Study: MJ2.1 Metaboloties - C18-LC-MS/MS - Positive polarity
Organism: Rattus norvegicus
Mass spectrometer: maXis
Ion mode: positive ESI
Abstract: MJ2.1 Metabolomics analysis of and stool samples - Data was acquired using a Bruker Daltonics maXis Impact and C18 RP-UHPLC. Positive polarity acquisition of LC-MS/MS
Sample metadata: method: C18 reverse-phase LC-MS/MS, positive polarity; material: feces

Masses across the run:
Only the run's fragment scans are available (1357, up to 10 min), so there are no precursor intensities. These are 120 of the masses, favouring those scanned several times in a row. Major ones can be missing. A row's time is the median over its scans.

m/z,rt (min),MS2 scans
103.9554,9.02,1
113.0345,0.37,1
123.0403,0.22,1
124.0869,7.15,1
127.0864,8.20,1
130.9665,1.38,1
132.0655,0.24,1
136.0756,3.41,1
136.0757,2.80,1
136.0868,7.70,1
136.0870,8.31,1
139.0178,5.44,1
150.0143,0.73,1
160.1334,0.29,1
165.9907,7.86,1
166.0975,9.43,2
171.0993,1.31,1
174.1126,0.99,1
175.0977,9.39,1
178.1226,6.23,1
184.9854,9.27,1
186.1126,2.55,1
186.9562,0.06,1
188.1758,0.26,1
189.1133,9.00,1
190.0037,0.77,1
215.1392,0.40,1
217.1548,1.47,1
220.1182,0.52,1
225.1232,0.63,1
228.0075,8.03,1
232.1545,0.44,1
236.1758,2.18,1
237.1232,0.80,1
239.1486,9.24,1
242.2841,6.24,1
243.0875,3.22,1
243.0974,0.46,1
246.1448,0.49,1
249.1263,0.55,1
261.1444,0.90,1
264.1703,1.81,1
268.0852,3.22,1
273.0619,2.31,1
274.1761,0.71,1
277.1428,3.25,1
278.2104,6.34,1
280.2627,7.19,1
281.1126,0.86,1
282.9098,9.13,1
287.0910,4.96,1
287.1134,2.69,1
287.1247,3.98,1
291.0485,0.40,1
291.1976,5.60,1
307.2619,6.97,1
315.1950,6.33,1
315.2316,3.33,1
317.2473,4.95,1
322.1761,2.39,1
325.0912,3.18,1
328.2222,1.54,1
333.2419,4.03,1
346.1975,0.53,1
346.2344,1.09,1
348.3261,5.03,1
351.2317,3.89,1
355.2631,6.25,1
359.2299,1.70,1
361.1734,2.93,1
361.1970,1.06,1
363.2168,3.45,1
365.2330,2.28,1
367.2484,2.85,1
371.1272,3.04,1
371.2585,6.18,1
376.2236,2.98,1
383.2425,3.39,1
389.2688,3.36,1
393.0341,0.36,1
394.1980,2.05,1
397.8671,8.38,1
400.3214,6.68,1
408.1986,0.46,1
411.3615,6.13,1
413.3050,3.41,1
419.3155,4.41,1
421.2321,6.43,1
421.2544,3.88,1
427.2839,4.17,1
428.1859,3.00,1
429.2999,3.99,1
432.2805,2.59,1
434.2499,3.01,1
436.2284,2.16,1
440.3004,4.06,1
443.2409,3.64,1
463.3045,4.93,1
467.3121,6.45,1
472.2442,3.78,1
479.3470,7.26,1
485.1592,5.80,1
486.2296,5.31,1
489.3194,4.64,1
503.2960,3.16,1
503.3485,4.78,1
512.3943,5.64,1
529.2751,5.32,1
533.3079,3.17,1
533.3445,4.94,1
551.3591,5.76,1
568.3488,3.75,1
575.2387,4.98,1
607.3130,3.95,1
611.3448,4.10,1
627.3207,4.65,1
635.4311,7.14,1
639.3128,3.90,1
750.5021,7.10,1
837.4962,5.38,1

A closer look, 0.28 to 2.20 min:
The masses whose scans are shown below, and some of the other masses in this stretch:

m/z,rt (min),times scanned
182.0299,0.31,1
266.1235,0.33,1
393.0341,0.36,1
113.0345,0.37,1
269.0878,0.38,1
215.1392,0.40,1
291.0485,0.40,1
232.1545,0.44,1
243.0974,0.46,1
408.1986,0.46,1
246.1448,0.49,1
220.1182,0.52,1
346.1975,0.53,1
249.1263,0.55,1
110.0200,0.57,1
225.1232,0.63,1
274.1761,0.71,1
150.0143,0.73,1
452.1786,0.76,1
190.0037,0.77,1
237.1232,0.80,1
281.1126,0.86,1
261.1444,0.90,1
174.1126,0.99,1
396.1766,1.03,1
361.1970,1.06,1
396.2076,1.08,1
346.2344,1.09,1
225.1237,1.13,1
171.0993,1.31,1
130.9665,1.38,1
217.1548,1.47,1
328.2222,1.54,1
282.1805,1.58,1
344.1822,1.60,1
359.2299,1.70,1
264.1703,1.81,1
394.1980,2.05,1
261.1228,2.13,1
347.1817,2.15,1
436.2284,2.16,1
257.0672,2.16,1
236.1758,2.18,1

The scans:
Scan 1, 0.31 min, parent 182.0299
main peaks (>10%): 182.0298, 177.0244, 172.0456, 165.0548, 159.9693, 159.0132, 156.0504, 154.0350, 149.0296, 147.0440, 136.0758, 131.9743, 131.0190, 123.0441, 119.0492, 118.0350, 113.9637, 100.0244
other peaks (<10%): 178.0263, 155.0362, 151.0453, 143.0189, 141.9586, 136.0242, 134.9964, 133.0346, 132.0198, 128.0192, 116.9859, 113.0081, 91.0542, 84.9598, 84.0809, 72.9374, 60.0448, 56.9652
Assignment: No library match. Formula: undetermined. Precursor loses CO to 154.0350.

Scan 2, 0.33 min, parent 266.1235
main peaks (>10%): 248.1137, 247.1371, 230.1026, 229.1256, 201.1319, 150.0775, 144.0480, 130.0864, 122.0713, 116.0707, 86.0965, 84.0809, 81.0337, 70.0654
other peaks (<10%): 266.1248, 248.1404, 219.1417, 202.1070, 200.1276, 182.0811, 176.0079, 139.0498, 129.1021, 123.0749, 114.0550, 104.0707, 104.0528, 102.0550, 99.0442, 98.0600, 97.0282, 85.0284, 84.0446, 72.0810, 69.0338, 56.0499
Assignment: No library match. Formula: undetermined. Precursor loses H2O to 248.1137, 2 H2O to 230.1026. Fragments with one fitting formula: 150.0775 C6H8N5+, 139.0498 C6H7N2O2+, 130.0864 C6H12NO2+, 122.0713 C6H8N3+, 116.0707 C5H10NO2+, 114.0550 C5H8NO2+, 104.0707 C4H10NO2+, 102.0550 C4H8NO2+, 99.0442 C5H7O2+, 98.0600 C5H8NO+, 86.0965 C5H12N+, 85.0284 C4H5O2+, 84.0809 C5H10N+, 84.0446 C4H6NO+, 72.0810 C4H10N+, 70.0654 C4H8N+, 69.0338 C4H5O+, 56.0499 C3H6N+.

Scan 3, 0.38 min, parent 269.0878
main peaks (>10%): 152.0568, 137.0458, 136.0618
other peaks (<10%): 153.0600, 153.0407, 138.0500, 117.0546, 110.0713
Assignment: Likely Inosine, O=c1nc[nH]c2c1ncn2C1OC(CO)C(O)C1O (C10H12N4O5, [M+H]+). Class: Purine nucleosides.
Chance of each structure for C10H12N4O5 [M+H]+:
  Inosine, O=c1nc[nH]c2c1ncn2C1OC(CO)C(O)C1O: 85%
  something else: 15%
Fragment ions:
  110.0713 C5H8N3+ (C5H5NO5 lost)
  137.0458 C5H5N4O+ from *n1cnc2c(=O)nc[nH]c21
  153.0407 C5H5N4O2+ (C5H8O3 lost)

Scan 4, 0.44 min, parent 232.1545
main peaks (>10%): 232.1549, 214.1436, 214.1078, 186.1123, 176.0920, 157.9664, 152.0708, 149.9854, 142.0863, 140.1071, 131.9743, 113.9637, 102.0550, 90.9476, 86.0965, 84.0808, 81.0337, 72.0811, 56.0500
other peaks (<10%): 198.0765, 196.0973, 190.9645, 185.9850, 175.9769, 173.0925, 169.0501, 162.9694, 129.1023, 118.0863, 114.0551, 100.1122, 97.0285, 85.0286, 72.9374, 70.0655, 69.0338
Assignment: Ion formula probably C11H22NO4+.
Fragment ions:
  56.0500 C3H6N+ (C8H16O4 lost)
  69.0338 C4H5O+ (C7H17NO3 lost)
  70.0655 C4H8N+ (C7H14O4 lost)
  72.0811 C4H10N+ (C7H12O4 lost)
  81.0337 C5H5O+
  84.0808 C5H10N+ (C6H12O4 lost)
  85.0286 C4H5O2+ (C7H17NO2 lost)
  86.0965 C5H12N+ (C6H10O4 lost)
  97.0285 C5H5O2+
  100.1122 C6H14N+ (C5H8O4 lost)
  102.0550 C4H8NO2+ (C7H14O2 lost)
  114.0551 C5H8NO2+ (C6H14O2 lost)
  118.0863 C5H12NO2+ (C6H10O2 lost)
  140.1071 C8H14NO+ (C3H8O3 lost)
  142.0863 C7H12NO2+ (C4H10O2 lost)
  152.0708 C8H10NO2+
  176.0920 C7H14NO4+ (C4H8 lost)
  186.1123 C9H16NO3+ (C2H6O lost)
  214.1436 C11H20NO3+ (H2O lost)
  232.1549 precursor

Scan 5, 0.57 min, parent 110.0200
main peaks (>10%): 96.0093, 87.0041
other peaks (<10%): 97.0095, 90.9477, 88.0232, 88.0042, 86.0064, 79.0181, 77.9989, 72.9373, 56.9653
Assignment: Likely inorganic or metal-containing ion.

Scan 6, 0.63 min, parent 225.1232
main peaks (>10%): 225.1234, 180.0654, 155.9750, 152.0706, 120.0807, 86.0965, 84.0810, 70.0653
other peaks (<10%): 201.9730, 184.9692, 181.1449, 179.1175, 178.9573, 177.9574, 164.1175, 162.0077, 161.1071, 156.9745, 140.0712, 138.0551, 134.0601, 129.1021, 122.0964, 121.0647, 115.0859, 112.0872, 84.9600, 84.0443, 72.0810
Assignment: Ion C11H17N2O3+, likely [M+H]+ of C11H16N2O3; structure open.
Fragment ions:
  70.0653 C4H8N+ (C7H9NO3 lost)
  72.0810 C4H10N+ (C7H7NO3 lost)
  84.0443 C4H6NO+ (C7H11NO2 lost)
  84.0810 C5H10N+ (C6H7NO3 lost)
  86.0965 C5H12N+ (C6H5NO3 lost)
  120.0807 C8H10N+ (C3H7NO3 lost)
  121.0647 C8H9O+ (C3H8N2O2 lost)
  122.0964 C8H12N+ (C3H5NO3 lost)
  129.1021 C6H13N2O+ (C5H4O2 lost)
  134.0601 C8H8NO+ (C3H9NO2 lost)
  138.0551 C7H8NO2+ (C4H9NO lost)
  140.0712 C7H10NO2+ (C4H7NO lost)
  152.0706 C8H10NO2+ (C3H7NO lost)
  161.1071 C10H13N2+ (CH2O2 + H2O lost)
  179.1175 C10H15N2O+ (CH2O2 lost)
  180.0654 C9H10NO3+ (C2H7N lost)
  225.1234 precursor

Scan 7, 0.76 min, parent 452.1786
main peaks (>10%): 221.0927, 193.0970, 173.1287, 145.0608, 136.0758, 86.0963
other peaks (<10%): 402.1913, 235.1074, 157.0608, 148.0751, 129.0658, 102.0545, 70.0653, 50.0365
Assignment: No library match. Formula candidates: C17H31N3O9P+, score 0.14. Fragments with one fitting formula: 173.1287 C8H17N2O2+, 157.0608 C6H9N2O3+, 145.0608 C5H9N2O3+, 136.0758 C8H10NO+, 129.0658 C5H9N2O2+, 102.0545 C4H8NO2+, 86.0963 C5H12N+.

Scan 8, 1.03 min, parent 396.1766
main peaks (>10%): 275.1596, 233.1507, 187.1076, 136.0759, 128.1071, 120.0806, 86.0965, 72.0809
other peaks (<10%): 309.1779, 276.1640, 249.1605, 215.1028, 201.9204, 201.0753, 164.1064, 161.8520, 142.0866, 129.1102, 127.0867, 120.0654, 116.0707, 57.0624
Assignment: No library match. Formula candidates: C18H26N3O7+, score 0.55. If right, neutral C18H25N3O7, [M+H]+. If C18H26N3O7+: assigned ions: 275.1596 C12H23N2O5+, 249.1605 C14H21N2O2+, 233.1507 C10H21N2O4+, 215.1028 C9H15N2O4+, 201.0753 C9H13O5+, 187.1076 C8H15N2O3+, 164.1064 C10H14NO+, 142.0866 C7H12NO2+, 136.0759 C8H10NO+, 128.1071 C7H14NO+, 127.0867 C6H11N2O+, 120.0806 C8H10N+, 120.0654 C4H10NO3+, 116.0707 C5H10NO2+, 86.0965 C5H12N+, 72.0809 C4H10N+.

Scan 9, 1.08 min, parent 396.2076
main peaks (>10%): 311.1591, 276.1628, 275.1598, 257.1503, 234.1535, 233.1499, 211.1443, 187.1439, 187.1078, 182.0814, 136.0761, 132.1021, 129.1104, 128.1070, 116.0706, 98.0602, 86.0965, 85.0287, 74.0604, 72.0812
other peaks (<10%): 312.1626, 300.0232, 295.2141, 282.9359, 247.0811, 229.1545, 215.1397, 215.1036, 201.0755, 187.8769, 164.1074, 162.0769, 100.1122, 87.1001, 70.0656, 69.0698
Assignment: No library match. Formula: undetermined. Fragments with one fitting formula: 136.0761 C8H10NO+, 132.1021 C6H14NO2+, 128.1070 C7H14NO+, 116.0706 C5H10NO2+, 98.0602 C5H8NO+, 86.0965 C5H12N+, 85.0287 C4H5O2+, 74.0604 C3H8NO+, 72.0812 C4H10N+.

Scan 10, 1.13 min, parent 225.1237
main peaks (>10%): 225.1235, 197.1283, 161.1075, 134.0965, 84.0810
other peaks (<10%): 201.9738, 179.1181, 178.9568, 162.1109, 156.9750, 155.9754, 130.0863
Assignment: Tentatively 2-amino-6-(2-formylpyrrol-1-yl)hexanoic acid, NC(CCCCn1cccc1C=O)C(=O)O (C11H16N2O3, [M+H]+).
Chance of each structure for C11H16N2O3 [M+H]+:
  2-amino-6-(2-formylpyrrol-1-yl)hexanoic acid, NC(CCCCn1cccc1C=O)C(=O)O: 53%
  something else: 47%
Fragment ions:
  84.0810 C5H10N+ (C6H7NO3 lost)
  130.0863 C6H12NO2+ (C5H5NO lost)
  134.0965 C9H12N+ (C2H5NO3 lost)
  161.1075 C10H13N2+ (CH2O2 + H2O lost)
  179.1181 C10H15N2O+ (CH2O2 lost)
  197.1283 C10H17N2O2+ (CO lost)
  225.1235 precursor

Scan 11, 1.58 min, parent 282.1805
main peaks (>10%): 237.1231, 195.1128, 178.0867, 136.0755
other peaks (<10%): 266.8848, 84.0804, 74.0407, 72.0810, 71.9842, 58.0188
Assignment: Ion formula probably C14H24N3O3+. Another ion of the same compound would help confirm this.
Fragment ions:
  72.0810 C4H10N+
  84.0804 C5H10N+ (C9H14N2O3 lost)
  136.0755 C8H10NO+ (C6H14N2O2 lost)
  178.0867 C10H12NO2+ (C4H12N2O lost)
  195.1128 C10H15N2O2+ (C4H9NO lost)
  237.1231 C12H17N2O3+ (C2H7N lost)

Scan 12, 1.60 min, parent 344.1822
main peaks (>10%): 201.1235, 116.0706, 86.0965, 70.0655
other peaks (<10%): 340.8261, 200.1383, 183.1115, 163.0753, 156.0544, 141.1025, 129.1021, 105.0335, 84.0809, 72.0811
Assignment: Tentatively Asp-Ile-Pro, CCC(C)C(NC(=O)C(N)CC(=O)O)C(=O)N1CCCC1C(=O)O or a related isomer (C15H25N3O6, [M+H]+).
Fragment ions:
  70.0655 C4H8N+
  72.0811 C4H10N+
  84.0809 C5H10N+
  86.0965 C5H12N+
  105.0335 C7H5O+
  116.0706 C5H10NO2+
  129.1021 C6H13N2O+
  141.1025 C7H13N2O+
  163.0753 C10H11O2+ (C5H15N3O4 lost)
  201.1235 C9H17N2O3+ (C6H9NO3 lost)

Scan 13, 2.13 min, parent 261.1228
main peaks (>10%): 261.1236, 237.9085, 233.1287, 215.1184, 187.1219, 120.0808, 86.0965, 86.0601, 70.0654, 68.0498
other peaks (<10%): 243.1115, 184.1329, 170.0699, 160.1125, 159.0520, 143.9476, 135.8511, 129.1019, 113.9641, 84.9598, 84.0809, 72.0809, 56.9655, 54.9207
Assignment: Likely cyclo(-L-Phe-D-6-Hyp), O=C1C(Cc2ccccc2)N=C(O)C2(O)CCCN12 or a close isomer (C14H16N2O3, [M+H]+). Class: Carboxylic acids and derivatives.
Fragment ions:
  68.0498 C4H6N+ (C10H11NO3 lost)
  70.0654 C4H8N+ (C10H9NO3 lost)
  84.0809 C5H10N+ (C9H7NO3 lost)
  86.0601 C4H8NO+ (C10H9NO2 lost)
  86.0965 C5H12N+ (C9H5NO3 lost)
  120.0808 C8H10N+ (C6H7NO3 lost)
  160.1125 C11H14N+ (C3H3NO3 lost)
  215.1184 C13H15N2O+ (CH2O2 lost)
  233.1287 C13H17N2O2+ (CO lost)
  261.1236 precursor

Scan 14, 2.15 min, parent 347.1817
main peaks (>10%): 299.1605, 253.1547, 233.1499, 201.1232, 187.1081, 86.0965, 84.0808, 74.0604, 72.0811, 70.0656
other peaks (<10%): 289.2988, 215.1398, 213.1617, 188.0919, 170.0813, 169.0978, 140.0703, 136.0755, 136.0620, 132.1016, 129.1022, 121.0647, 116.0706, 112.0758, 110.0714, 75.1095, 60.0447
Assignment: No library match. Formula candidates: C15H27N2O7+, score 0.38. Precursor loses C6H10O4 to 201.1232. Fragments with one fitting formula: 170.0813 C8H12NO3+, 129.1022 C6H13N2O+, 121.0647 C8H9O+, 116.0706 C5H10NO2+, 112.0758 C6H10NO+, 110.0714 C5H8N3+, 86.0965 C5H12N+, 84.0808 C5H10N+, 74.0604 C3H8NO+, 72.0811 C4H10N+, 70.0656 C4H8N+.

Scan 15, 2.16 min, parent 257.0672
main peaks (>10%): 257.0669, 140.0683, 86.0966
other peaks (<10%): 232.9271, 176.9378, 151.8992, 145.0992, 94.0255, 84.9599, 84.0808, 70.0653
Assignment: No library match. Formula: undetermined. Fragments with one fitting formula: 86.0966 C5H12N+, 84.0808 C5H10N+, 70.0653 C4H8N+.

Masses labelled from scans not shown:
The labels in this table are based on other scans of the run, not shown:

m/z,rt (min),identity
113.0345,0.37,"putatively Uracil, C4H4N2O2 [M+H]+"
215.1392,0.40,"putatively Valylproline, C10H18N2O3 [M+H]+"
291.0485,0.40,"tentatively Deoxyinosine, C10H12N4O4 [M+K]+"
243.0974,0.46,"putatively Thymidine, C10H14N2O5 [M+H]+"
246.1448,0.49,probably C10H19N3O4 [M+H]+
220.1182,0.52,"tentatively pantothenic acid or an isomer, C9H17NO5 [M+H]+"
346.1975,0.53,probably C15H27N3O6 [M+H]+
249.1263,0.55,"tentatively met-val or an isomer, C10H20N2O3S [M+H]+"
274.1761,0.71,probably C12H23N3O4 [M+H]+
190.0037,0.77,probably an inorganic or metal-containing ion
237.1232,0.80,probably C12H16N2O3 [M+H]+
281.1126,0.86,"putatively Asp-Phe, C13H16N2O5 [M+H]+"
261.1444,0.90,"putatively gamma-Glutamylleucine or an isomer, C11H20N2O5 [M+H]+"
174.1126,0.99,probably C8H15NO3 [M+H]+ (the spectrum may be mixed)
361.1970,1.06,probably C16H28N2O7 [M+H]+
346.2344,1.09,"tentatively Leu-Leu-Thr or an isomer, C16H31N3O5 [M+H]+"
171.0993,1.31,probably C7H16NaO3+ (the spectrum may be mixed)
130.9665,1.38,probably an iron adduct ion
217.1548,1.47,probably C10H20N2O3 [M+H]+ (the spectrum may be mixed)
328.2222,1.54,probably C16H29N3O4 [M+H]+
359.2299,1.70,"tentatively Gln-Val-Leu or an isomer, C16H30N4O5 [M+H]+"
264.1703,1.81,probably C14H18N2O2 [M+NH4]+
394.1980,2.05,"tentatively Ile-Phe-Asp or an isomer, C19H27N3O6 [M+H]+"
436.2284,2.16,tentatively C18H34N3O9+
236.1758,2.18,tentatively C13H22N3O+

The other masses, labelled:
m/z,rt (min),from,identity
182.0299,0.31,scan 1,unlabelled
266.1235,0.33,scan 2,unlabelled
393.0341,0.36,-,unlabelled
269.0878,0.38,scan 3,"likely Inosine, C10H12N4O5 [M+H]+"
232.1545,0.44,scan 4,tentatively C11H22NO4+
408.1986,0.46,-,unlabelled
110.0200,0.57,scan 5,probably an inorganic or metal-containing ion
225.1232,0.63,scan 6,probably C11H16N2O3 [M+H]+
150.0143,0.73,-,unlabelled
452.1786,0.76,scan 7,unlabelled
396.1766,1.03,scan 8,unlabelled
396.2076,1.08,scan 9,unlabelled
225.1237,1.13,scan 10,"tentatively 2-amino-6-(2-formylpyrrol-1-yl)hexanoic acid, C11H16N2O3 [M+H]+"
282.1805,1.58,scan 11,tentatively C14H24N3O3+
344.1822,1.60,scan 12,"tentatively Asp-Ile-Pro or an isomer, C15H25N3O6 [M+H]+"
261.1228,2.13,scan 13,"likely cyclo(-L-Phe-D-6-Hyp) or an isomer, C14H16N2O3 [M+H]+"
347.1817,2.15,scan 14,unlabelled
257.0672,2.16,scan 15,unlabelled